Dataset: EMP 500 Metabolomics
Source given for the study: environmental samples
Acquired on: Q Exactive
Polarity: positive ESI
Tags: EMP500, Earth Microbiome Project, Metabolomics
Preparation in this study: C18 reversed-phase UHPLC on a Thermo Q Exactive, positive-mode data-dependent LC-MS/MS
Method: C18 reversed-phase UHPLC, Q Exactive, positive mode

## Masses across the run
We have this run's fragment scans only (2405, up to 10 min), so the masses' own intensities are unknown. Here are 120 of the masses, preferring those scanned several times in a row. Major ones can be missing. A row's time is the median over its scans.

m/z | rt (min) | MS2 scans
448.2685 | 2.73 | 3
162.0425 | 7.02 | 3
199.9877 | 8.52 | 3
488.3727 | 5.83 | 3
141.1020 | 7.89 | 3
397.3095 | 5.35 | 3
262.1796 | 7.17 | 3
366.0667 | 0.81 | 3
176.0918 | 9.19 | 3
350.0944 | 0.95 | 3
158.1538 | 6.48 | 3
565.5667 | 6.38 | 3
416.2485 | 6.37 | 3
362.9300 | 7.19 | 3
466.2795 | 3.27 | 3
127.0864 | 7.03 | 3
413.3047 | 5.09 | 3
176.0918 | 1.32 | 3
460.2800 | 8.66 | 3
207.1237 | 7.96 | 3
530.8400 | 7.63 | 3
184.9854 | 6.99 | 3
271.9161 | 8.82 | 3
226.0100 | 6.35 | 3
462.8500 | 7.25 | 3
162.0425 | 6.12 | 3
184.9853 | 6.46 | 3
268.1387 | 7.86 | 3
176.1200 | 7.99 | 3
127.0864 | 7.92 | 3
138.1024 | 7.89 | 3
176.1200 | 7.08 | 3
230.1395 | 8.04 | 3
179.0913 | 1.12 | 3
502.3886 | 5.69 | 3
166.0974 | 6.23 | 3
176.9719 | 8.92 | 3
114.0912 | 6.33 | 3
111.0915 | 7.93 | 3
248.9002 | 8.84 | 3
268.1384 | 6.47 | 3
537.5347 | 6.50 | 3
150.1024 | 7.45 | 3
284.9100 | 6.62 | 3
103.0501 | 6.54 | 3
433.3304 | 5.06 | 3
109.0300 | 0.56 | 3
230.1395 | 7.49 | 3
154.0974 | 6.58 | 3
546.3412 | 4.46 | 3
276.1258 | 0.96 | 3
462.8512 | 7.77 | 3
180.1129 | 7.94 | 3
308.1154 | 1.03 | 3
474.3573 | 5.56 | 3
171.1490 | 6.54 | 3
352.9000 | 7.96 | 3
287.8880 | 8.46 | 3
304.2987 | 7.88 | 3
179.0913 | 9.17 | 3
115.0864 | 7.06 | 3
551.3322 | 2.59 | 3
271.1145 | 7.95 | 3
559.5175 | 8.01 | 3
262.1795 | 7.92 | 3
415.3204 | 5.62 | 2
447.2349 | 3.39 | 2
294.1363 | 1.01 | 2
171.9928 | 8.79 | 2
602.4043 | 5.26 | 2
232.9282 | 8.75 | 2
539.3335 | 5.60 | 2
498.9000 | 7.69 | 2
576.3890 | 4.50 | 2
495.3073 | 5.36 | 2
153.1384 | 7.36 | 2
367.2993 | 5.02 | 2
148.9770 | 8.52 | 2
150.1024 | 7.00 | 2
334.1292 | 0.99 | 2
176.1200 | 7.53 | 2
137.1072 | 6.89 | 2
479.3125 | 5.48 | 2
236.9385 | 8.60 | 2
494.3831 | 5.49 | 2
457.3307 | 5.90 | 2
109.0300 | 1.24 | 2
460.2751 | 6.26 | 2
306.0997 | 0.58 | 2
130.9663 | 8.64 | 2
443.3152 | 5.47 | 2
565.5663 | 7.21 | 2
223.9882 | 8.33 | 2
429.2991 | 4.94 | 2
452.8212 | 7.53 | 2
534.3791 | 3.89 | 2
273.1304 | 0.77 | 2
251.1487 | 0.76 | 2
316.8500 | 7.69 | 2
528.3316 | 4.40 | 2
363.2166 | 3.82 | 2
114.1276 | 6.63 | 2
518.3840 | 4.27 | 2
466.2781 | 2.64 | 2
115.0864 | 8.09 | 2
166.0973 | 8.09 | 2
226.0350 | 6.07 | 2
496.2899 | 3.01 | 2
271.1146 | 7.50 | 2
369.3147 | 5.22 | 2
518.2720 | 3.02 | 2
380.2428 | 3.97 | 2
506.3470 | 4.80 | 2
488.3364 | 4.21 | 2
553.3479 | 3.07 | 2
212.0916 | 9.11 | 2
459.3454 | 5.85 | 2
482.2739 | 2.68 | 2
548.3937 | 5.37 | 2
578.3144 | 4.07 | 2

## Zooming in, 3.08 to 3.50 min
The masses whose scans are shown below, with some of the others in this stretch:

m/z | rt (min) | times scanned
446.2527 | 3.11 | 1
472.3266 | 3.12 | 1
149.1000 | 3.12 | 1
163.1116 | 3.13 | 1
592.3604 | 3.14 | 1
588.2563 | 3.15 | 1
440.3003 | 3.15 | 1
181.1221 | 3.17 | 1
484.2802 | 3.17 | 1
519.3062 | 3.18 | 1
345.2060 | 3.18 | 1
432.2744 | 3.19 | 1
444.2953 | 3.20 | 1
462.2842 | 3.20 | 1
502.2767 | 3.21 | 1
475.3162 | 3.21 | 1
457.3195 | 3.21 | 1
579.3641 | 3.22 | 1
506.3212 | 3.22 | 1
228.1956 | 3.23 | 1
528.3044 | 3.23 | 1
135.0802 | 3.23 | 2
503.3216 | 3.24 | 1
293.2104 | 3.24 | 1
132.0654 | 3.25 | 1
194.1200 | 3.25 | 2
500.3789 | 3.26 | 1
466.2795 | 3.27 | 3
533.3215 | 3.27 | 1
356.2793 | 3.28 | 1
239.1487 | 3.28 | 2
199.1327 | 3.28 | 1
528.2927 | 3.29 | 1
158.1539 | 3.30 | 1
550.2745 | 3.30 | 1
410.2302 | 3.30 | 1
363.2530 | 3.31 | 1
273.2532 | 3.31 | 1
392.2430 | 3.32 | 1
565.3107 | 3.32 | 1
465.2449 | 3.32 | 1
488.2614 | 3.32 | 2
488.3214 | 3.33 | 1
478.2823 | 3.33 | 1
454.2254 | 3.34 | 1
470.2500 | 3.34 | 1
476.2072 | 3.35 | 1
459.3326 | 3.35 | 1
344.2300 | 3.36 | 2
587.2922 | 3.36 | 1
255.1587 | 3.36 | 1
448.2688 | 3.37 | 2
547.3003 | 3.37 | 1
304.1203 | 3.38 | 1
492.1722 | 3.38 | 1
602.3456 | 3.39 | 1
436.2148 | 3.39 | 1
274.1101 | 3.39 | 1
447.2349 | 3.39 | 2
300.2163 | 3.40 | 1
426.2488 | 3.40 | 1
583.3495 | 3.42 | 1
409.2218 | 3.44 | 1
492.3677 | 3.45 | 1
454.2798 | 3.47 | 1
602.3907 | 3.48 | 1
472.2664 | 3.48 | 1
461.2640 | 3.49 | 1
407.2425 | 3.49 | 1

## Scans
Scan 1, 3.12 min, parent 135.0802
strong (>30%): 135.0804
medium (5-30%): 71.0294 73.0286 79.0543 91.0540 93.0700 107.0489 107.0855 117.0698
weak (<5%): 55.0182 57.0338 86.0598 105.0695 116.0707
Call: Ion formula C9H11O+; adduct and structure open.
Peak assignments: 135.0804 precursor | 117.0698 C9H9+ (loss of H2O) | 107.0855 C8H11+ (loss of CO) | 107.0489 C7H7O+ (loss of C2H4) | 105.0695 C8H9+ (loss of CH2O) | 93.0700 C7H9+ (loss of C2H2O) | 91.0540 C7H7+ (loss of C2H4O) | 79.0543 C6H7+ (loss of C3H4O) | 57.0338 C3H5O+ (loss of C6H6) | 55.0182 C3H3O+ (loss of C6H8)

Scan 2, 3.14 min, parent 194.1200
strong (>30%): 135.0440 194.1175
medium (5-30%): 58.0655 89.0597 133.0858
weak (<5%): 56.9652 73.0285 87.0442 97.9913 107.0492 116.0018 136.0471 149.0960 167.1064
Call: Ion C11H16NO2+, likely [M+H]+ of C11H15NO2; structure open.
Candidates for C11H15NO2 [M+H]+, with the chance of each: Butyl 4-aminobenzoate, CCCCOC(=O)c1ccc(N)cc1, p=0.20 | pentyl pyridine-4-carboxylate, CCCCCOC(=O)c1ccncc1, p=0.04 | not listed, p=0.76
Peak assignments: 194.1175 precursor | 135.0440 C8H7O2+ (loss of C3H9N) | 107.0492 C7H7O+ (loss of C4H9NO) | 87.0442 C4H7O2+ (loss of C7H9N) | 73.0285 C3H5O2+ (loss of C8H11N) | 58.0655 C3H8N+ (loss of C8H8O2)

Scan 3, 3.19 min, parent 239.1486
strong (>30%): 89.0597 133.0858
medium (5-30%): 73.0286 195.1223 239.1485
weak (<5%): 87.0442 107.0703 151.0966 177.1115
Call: Ion formula C10H23O6+; adduct and structure open. Likely class: Organooxygen compounds. Possibly formed in the source.
Peak assignments: 239.1485 precursor | 195.1223 C8H19O5+ (loss of C2H4O) | 177.1115 C8H17O4+ (loss of C2H6O2) | 133.0858 C6H13O3+ (loss of C4H10O3) | 89.0597 C4H9O2+ (loss of C6H14O4) | 87.0442 C4H7O2+ | 73.0286 C3H5O2+

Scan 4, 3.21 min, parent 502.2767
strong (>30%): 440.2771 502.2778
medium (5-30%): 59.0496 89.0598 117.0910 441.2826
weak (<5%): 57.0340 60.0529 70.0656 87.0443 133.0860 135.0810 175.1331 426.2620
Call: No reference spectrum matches. Tentative formulas, best first: C26H41NNaO7+ 0.35. By mass alone: 133.0860 C6H13O3+, 117.0910 C6H13O2+, 89.0598 C4H9O2+, 87.0443 C4H7O2+, 59.0496 C3H7O+.

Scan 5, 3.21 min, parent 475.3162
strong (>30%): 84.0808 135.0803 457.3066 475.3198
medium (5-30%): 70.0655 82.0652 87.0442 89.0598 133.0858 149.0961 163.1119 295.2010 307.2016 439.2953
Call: Tentative composition C27H43N2O5+.
Peak assignments: 475.3198 precursor | 457.3066 C27H41N2O4+ (loss of H2O) | 439.2953 C27H39N2O3+ (loss of 2 H2O) | 307.2016 C17H27N2O3+ (loss of C10H16O2) | 295.2010 C16H27N2O3+ (loss of C11H16O2) | 163.1119 C11H15O+ | 149.0961 C10H13O+ | 135.0803 C9H11O+ | 87.0442 C4H7O2+ | 84.0808 C5H10N+ | 82.0652 C5H8N+ | 70.0655 C4H8N+

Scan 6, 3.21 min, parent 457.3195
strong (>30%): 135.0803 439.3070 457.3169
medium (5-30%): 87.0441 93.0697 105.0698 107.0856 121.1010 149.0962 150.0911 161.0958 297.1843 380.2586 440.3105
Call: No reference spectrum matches. Tentative formulas, best first: C24H46N2O4P+ 0.28. By mass alone: 149.0962 C10H13O+, 121.1010 C9H13+, 107.0856 C8H11+, 105.0698 C8H9+, 93.0697 C7H9+, 87.0441 C4H7O2+.

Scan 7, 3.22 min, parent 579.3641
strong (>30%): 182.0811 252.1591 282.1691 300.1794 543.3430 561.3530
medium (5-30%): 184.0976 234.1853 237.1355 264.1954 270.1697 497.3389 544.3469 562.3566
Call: Tentative composition C31H51N2O8+.
Peak assignments: 561.3530 C31H49N2O7+ (loss of H2O) | 543.3430 C31H47N2O6+ (loss of 2 H2O) | 497.3389 C30H45N2O4+ | 300.1794 C15H26NO5+ | 282.1691 C15H24NO4+ | 270.1697 C14H24NO4+ | 264.1954 C16H26NO2+ | 252.1591 C14H22NO3+ | 234.1853 C15H24NO+ | 184.0976 C9H14NO3+ | 182.0811 C9H12NO3+

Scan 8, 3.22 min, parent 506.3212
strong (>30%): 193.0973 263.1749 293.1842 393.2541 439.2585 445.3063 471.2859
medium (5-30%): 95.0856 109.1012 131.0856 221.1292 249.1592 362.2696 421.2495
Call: Tentative composition C27H44N3O6+.
Peak assignments: 471.2859 C27H39N2O5+ (loss of H2O + NH3) | 445.3063 C26H41N2O4+ (loss of CH3NO2) | 439.2585 C26H35N2O4+ | 421.2495 C26H33N2O3+ | 393.2541 C25H33N2O2+ | 362.2696 C22H36NO3+ (loss of C5H8N2O3) | 263.1749 C15H23N2O2+ | 249.1592 C14H21N2O2+ | 221.1292 C12H17N2O2+ | 193.0973 C10H13N2O2+ | 131.0856 C10H11+ | 109.1012 C8H13+ | 95.0856 C7H11+

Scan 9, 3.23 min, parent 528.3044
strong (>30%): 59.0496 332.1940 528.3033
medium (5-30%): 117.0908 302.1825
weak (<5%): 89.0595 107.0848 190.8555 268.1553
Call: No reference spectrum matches. No confident formula. By mass alone: 107.0848 C8H11+, 89.0595 C4H9O2+, 59.0496 C3H7O+.

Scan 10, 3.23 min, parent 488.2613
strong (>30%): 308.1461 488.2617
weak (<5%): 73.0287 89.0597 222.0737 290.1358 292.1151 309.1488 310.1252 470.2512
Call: Ion C25H39NNaO7+, likely [M+Na]+ of C25H39NO7; structure open.
Peak assignments: 488.2617 precursor | 470.2512 C25H37NNaO6+ (loss of H2O) | 310.1252 C13H21NNaO6+ (loss of C12H18O) | 308.1461 C14H23NNaO5+ (loss of C11H16O2) | 290.1358 C14H21NNaO4+ (loss of C11H18O3) | 222.0737 C9H13NNaO4+

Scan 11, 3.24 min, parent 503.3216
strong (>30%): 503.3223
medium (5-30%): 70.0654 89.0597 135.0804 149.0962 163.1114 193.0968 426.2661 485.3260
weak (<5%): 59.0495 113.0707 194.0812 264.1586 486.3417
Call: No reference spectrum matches. No confident formula. By mass alone: 149.0962 C10H13O+, 135.0804 C9H11O+, 113.0707 C5H9N2O+, 89.0597 C4H9O2+, 70.0654 C4H8N+, 59.0495 C3H7O+.

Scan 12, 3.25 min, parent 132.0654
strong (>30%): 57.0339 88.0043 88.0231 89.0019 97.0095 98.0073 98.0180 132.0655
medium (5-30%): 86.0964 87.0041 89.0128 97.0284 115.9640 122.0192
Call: Tentative composition C5H10NO3+. The call may need more than this one scan. Some main peaks are unassigned, so the spectrum may be mixed.

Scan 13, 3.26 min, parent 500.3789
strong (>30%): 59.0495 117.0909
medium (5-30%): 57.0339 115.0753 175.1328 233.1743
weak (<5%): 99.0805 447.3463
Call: Likely PPG (8), CC(O)COC(C)COC(C)COC(C)COC(C)COC(C)COC(C)COC(C)CO (C24H50O9, [M+NH4]+). Likely class: Organooxygen compounds.
Candidates for C24H50O9 [M+NH4]+, with the chance of each: PPG (8), CC(O)COC(C)COC(C)COC(C)COC(C)COC(C)COC(C)COC(C)CO, p=0.72 | CC(O)COC(C)COC(C)COC(C)COCC(C)OCC(C)OCC(C)OCC(C)O, p=0.06 | not listed, p=0.22
Peak assignments: 233.1743 C12H25O4+ | 175.1328 C9H19O3+ | 117.0909 C6H13O2+ | 115.0753 C6H11O2+ | 59.0495 C3H7O+ | 57.0339 C3H5O+

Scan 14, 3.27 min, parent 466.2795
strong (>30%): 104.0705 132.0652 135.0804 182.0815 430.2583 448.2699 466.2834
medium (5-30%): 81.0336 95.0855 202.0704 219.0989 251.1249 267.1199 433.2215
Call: Elutes with scan 10, and together they fit one molecule, C25H39NO7, as [M+Na]+ there and [M+H]+ here. So this ion is probably C25H40NO7+.
Peak assignments: 466.2834 precursor | 448.2699 C25H38NO6+ (loss of H2O) | 430.2583 C25H36NO5+ (loss of 2 H2O) | 202.0704 C8H12NO5+ | 182.0815 C9H12NO3+ | 135.0804 C9H11O+ | 132.0652 C5H10NO3+ | 104.0705 C4H10NO2+ | 95.0855 C7H11+ | 81.0336 C5H5O+

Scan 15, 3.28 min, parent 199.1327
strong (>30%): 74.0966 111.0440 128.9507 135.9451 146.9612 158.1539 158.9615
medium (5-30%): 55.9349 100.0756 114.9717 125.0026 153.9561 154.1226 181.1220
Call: Ion formula C11H19O3+; adduct and structure open. A better scan would help confirm this. Some main peaks are unassigned, so the spectrum may be mixed.

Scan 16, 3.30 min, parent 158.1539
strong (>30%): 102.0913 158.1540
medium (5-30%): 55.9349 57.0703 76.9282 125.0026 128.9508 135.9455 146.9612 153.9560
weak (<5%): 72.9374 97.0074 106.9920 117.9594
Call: Ion C9H20NO+, likely [M+H]+ of C9H19NO; structure open.

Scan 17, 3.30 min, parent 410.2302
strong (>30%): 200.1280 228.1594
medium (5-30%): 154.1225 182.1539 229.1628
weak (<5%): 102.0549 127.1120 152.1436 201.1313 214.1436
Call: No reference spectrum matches. Tentative formulas, best first: C17H36N3O6S+ 0.19; C25H32NO4+ 0.11. By mass alone: 154.1225 C9H16NO+.

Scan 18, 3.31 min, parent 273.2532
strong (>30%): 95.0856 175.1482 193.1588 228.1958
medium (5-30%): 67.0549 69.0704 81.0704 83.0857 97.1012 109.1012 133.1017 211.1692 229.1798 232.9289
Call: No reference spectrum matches. Tentative formulas, best first: C15H33N2O2+ 0.12. Mass differences fit C2H7N to 228.1958. By mass alone: 97.1012 C7H13+, 83.0857 C6H11+, 69.0704 C5H9+, 67.0549 C5H7+.

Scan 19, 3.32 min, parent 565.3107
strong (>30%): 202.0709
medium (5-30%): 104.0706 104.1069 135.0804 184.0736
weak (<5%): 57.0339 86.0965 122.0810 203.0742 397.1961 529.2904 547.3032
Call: Tentative composition C29H45N2O9+.
Candidates for C29H41NO9 [M+NH4]+, with the chance of each: CC(O)C(NC(=O)CCC(=O)OCC(=O)C1(O)CCC2C3CCC4=CC(=O)CCC4(C)C3CCC21C)C(=O)O, p=0.17 | not listed, p=0.83
Peak assignments: 547.3032 C29H43N2O8+ (loss of H2O) | 529.2904 C29H41N2O7+ (loss of 2 H2O) | 202.0709 C8H12NO5+ | 135.0804 C9H11O+ | 104.1069 C5H14NO+ | 104.0706 C4H10NO2+ | 57.0339 C3H5O+

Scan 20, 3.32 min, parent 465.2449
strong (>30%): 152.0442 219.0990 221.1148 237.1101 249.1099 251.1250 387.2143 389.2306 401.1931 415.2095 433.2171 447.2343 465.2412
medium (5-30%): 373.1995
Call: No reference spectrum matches. No confident formula. Mass differences fit H2O to 447.2343.

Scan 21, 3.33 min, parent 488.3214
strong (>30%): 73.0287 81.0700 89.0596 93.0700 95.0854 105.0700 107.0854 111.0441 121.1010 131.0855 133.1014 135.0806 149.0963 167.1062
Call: Tentative composition C25H46NO8+.
Peak assignments: 167.1062 C10H15O2+ | 149.0963 C10H13O+ | 135.0806 C9H11O+ | 133.1014 C10H13+ | 131.0855 C10H11+ | 121.1010 C9H13+ | 111.0441 C6H7O2+ | 107.0854 C8H11+ | 105.0700 C8H9+ | 95.0854 C7H11+ | 93.0700 C7H9+ | 89.0596 C4H9O2+ | 81.0700 C6H9+ | 73.0287 C3H5O2+

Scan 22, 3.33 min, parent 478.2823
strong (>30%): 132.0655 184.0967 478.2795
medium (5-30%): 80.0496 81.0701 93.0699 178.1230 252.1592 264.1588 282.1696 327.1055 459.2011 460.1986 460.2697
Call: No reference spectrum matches. No confident formula. By mass alone: 132.0655 C5H10NO3+, 93.0699 C7H9+, 81.0701 C6H9+, 80.0496 C5H6N+.

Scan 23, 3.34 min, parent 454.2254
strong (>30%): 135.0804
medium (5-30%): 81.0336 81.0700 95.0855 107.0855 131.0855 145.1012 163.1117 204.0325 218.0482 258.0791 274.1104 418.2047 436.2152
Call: Tentative composition C23H36NO6S+.
Peak assignments: 436.2152 C23H34NO5S+ (loss of H2O) | 418.2047 C23H32NO4S+ (loss of 2 H2O) | 274.1104 C12H20NO4S+ (loss of C11H16O2) | 258.0791 C11H16NO4S+ (loss of C12H20O2) | 218.0482 C8H12NO4S+ | 204.0325 C7H10NO4S+ | 163.1117 C11H15O+ | 145.1012 C11H13+ | 135.0804 C9H11O+ | 131.0855 C10H11+ | 107.0855 C8H11+ | 95.0855 C7H11+ | 81.0700 C6H9+ | 81.0336 C5H5O+

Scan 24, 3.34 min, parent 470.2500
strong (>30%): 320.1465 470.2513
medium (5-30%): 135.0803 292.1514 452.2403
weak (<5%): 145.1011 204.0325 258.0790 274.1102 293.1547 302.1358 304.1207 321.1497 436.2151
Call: Ion C25H37NNaO6+, likely [M+Na]+ of C25H37NO6; structure open.
Peak assignments: 470.2513 precursor | 452.2403 C25H35NNaO5+ (loss of H2O) | 320.1465 C15H23NNaO5+ (loss of C10H14O) | 302.1358 C15H21NNaO4+ (loss of C10H16O2) | 292.1514 C14H23NNaO4+ (loss of C11H14O2) | 135.0803 C9H11O+

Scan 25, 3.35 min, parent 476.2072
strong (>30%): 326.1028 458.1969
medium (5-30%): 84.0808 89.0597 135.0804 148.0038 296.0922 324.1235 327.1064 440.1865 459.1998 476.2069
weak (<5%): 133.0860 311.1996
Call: Tentative composition C23H35NNaO6S+. This ion alone may not settle the call.
Peak assignments: 476.2069 precursor | 458.1969 C23H33NNaO5S+ (loss of H2O) | 326.1028 C13H21NNaO5S+ (loss of C10H14O) | 324.1235 C14H23NNaO4S+ (loss of C9H12O2) | 296.0922 C12H19NNaO4S+ (loss of C11H16O2) | 135.0804 C9H11O+ | 84.0808 C5H10N+

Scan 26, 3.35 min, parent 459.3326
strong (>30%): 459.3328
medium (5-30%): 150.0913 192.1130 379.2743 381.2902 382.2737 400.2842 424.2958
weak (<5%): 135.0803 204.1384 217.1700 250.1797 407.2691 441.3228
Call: Ion C26H43N4O3+, likely [M+H]+ of C26H42N4O3; structure open.
Peak assignments: 459.3328 precursor | 441.3228 C26H41N4O2+ (loss of H2O) | 424.2958 C26H38N3O2+ (loss of H2O + NH3) | 400.2842 C25H38NO3+ (loss of CH5N3) | 382.2737 C25H36NO2+ (loss of CH7N3O) | 381.2902 C25H37N2O+ (loss of CH6N2O2) | 379.2743 C25H35N2O+ | 250.1797 C15H24NO2+ | 217.1700 C14H21N2+ | 204.1384 C13H18NO+ | 192.1130 C10H14N3O+ | 150.0913 C9H12NO+ | 135.0803 C9H11O+

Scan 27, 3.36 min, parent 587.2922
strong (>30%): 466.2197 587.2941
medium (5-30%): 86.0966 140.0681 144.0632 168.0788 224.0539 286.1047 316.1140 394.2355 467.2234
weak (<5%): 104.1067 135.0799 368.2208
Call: Tentative composition C29H44N2NaO9+. This ion alone may not settle the call.
Peak assignments: 587.2941 precursor | 466.2197 C25H33NNaO6+ (loss of C4H11NO3) | 394.2355 C23H33NNaO3+ (loss of C6H11NO6) | 316.1140 C15H19NNaO5+ | 286.1047 C14H17NNaO4+ | 224.0539 C8H11NNaO5+ | 168.0788 C10H11NNa+ | 144.0632 C4H11NNaO3+ | 140.0681 C5H11NNaO2+ | 135.0799 C9H11O+ | 104.1067 C5H14NO+ | 86.0966 C5H12N+

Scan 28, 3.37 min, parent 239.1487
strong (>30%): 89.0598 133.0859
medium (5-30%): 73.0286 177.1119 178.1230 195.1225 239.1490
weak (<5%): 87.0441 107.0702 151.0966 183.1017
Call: Likely pentaethylene glycol, OCCOCCOCCOCCOCCO (C10H22O6, [M+H]+). Likely class: Organooxygen compounds.
Candidates for C10H22O6 [M+H]+, with the chance of each: pentaethylene glycol, OCCOCCOCCOCCOCCO, p=0.87 | not listed, p=0.13
Peak assignments: 239.1490 precursor | 195.1225 C8H19O5+ (loss of C2H4O) | 177.1119 C8H17O4+ (loss of C2H6O2) | 133.0859 C6H13O3+ (loss of C4H10O3) | 89.0598 C4H9O2+ (loss of C6H14O4) | 73.0286 C3H5O2+

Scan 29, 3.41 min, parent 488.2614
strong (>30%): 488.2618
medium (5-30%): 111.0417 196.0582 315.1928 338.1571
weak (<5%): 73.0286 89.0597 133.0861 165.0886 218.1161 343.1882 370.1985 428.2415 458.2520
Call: Ion C25H39NNaO7+, likely [M+Na]+ of C25H39NO7; structure open.
Peak assignments: 488.2618 precursor | 458.2520 C24H37NNaO6+ (loss of CH2O) | 428.2415 C23H35NNaO5+ (loss of C2H4O2) | 370.1985 C20H29NNaO4+ (loss of C5H10O3) | 343.1882 C19H28NaO4+ (loss of C6H11NO3) | 338.1571 C15H25NNaO6+ (loss of C10H14O) | 315.1928 C18H28NaO3+ (loss of C7H11NO4) | 218.1161 C11H17NNaO2+ | 196.0582 C7H11NNaO4+ | 165.0886 C8H14NaO2+ | 111.0417 C4H8NaO2+ | 73.0286 C3H5O2+

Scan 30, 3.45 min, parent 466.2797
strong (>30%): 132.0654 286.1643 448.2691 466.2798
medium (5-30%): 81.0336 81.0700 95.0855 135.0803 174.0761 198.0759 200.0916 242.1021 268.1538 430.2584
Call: This mass peaks at the same time as that of scan 10, and together they fit one molecule, C25H39NO7, as [M+Na]+ there and [M+H]+ here. So this ion is probably C25H40NO7+.
Peak assignments: 466.2798 precursor | 448.2691 C25H38NO6+ (loss of H2O) | 430.2584 C25H36NO5+ (loss of 2 H2O) | 286.1643 C14H24NO5+ (loss of C11H16O2) | 268.1538 C14H22NO4+ (loss of C11H18O3) | 242.1021 C11H16NO5+ | 200.0916 C9H14NO4+ | 198.0759 C9H12NO4+ | 174.0761 C7H12NO4+ | 135.0803 C9H11O+ | 132.0654 C5H10NO3+ | 95.0855 C7H11+ | 81.0700 C6H9+ | 81.0336 C5H5O+

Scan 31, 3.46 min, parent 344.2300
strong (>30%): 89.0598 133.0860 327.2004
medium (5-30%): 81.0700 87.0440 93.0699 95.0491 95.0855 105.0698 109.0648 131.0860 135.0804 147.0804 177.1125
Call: Tentative composition C22H31O3+. What was isolated is the M+1 isotope of that ion.

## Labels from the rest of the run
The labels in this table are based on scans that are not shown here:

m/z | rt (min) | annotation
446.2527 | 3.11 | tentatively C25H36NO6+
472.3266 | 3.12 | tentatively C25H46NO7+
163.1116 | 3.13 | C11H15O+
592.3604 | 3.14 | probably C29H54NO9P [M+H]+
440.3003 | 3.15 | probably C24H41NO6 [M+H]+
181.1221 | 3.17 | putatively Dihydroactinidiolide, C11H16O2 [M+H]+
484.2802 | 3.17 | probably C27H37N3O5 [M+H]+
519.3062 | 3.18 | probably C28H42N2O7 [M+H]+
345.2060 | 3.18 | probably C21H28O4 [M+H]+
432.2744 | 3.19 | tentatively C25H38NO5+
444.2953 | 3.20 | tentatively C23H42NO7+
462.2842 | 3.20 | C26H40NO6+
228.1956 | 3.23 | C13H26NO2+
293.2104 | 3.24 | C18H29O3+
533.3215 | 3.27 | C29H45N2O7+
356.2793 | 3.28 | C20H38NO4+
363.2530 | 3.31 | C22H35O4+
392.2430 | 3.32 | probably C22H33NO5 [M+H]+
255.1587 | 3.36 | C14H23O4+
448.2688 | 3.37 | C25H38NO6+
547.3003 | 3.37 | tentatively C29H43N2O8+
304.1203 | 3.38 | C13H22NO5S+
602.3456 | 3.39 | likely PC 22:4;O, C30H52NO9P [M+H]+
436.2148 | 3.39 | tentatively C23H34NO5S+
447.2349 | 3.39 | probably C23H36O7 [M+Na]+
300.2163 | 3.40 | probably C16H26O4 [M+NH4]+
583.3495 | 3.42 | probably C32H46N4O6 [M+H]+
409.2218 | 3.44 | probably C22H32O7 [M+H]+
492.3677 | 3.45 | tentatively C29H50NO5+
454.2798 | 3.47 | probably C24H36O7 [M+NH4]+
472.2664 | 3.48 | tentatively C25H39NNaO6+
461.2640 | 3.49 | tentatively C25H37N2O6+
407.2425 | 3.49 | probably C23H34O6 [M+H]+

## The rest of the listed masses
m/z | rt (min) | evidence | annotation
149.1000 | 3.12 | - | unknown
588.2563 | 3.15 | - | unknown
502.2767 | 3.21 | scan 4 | unknown
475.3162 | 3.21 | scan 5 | tentatively C27H43N2O5+
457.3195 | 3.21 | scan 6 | unknown
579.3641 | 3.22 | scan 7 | tentatively C31H51N2O8+
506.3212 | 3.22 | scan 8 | tentatively C27H44N3O6+
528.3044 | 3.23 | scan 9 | unknown
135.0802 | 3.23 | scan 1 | C9H11O+
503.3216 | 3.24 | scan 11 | unknown
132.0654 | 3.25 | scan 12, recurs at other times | tentatively C5H10NO3+ (the spectrum may be mixed) (perhaps background, or a peak's tail)
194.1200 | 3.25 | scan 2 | probably C11H15NO2 [M+H]+
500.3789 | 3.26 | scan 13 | likely PPG (8), C24H50O9 [M+NH4]+, usually a lab contaminant
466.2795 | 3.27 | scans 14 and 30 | probably C25H39NO7 [M+H]+
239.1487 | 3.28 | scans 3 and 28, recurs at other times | likely pentaethylene glycol, C10H22O6 [M+H]+, usually a lab contaminant (perhaps background, or a peak's tail)
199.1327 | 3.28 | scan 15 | probably C11H19O3+ (the spectrum may be mixed)
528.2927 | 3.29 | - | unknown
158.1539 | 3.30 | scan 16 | probably C9H19NO [M+H]+
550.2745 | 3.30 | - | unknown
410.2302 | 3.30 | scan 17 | unknown
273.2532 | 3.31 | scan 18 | unknown
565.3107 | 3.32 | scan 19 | tentatively C29H45N2O9+
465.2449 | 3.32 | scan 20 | unknown
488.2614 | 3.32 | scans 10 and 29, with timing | probably [M+Na]+ of the molecule that gives 466.2795 (C25H39NO7)
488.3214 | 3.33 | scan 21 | tentatively C25H46NO8+
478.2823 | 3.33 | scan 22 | unknown
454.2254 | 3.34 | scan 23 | tentatively C23H36NO6S+
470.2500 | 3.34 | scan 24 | probably C25H37NO6 [M+Na]+
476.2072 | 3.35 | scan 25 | tentatively C23H35NNaO6S+
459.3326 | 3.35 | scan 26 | probably C26H42N4O3 [M+H]+
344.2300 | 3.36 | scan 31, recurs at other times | perhaps an isotope peak of C22H31O3+ (perhaps background, or a peak's tail)
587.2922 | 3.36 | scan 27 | tentatively C29H44N2NaO9+
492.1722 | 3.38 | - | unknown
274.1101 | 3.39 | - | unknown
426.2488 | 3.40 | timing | probably [M+NH4]+ of the molecule that gives 409.2218 (C22H32O7)
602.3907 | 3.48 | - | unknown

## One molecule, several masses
- At 3.27 min, 2 masses probably come from one molecule, C25H39NO7: 466.2795 [M+H]+ and 488.2614 [M+Na]+.
- At 3.44 min, 2 masses probably come from one molecule, C22H32O7: 409.2218 [M+H]+ and 426.2488 [M+NH4]+.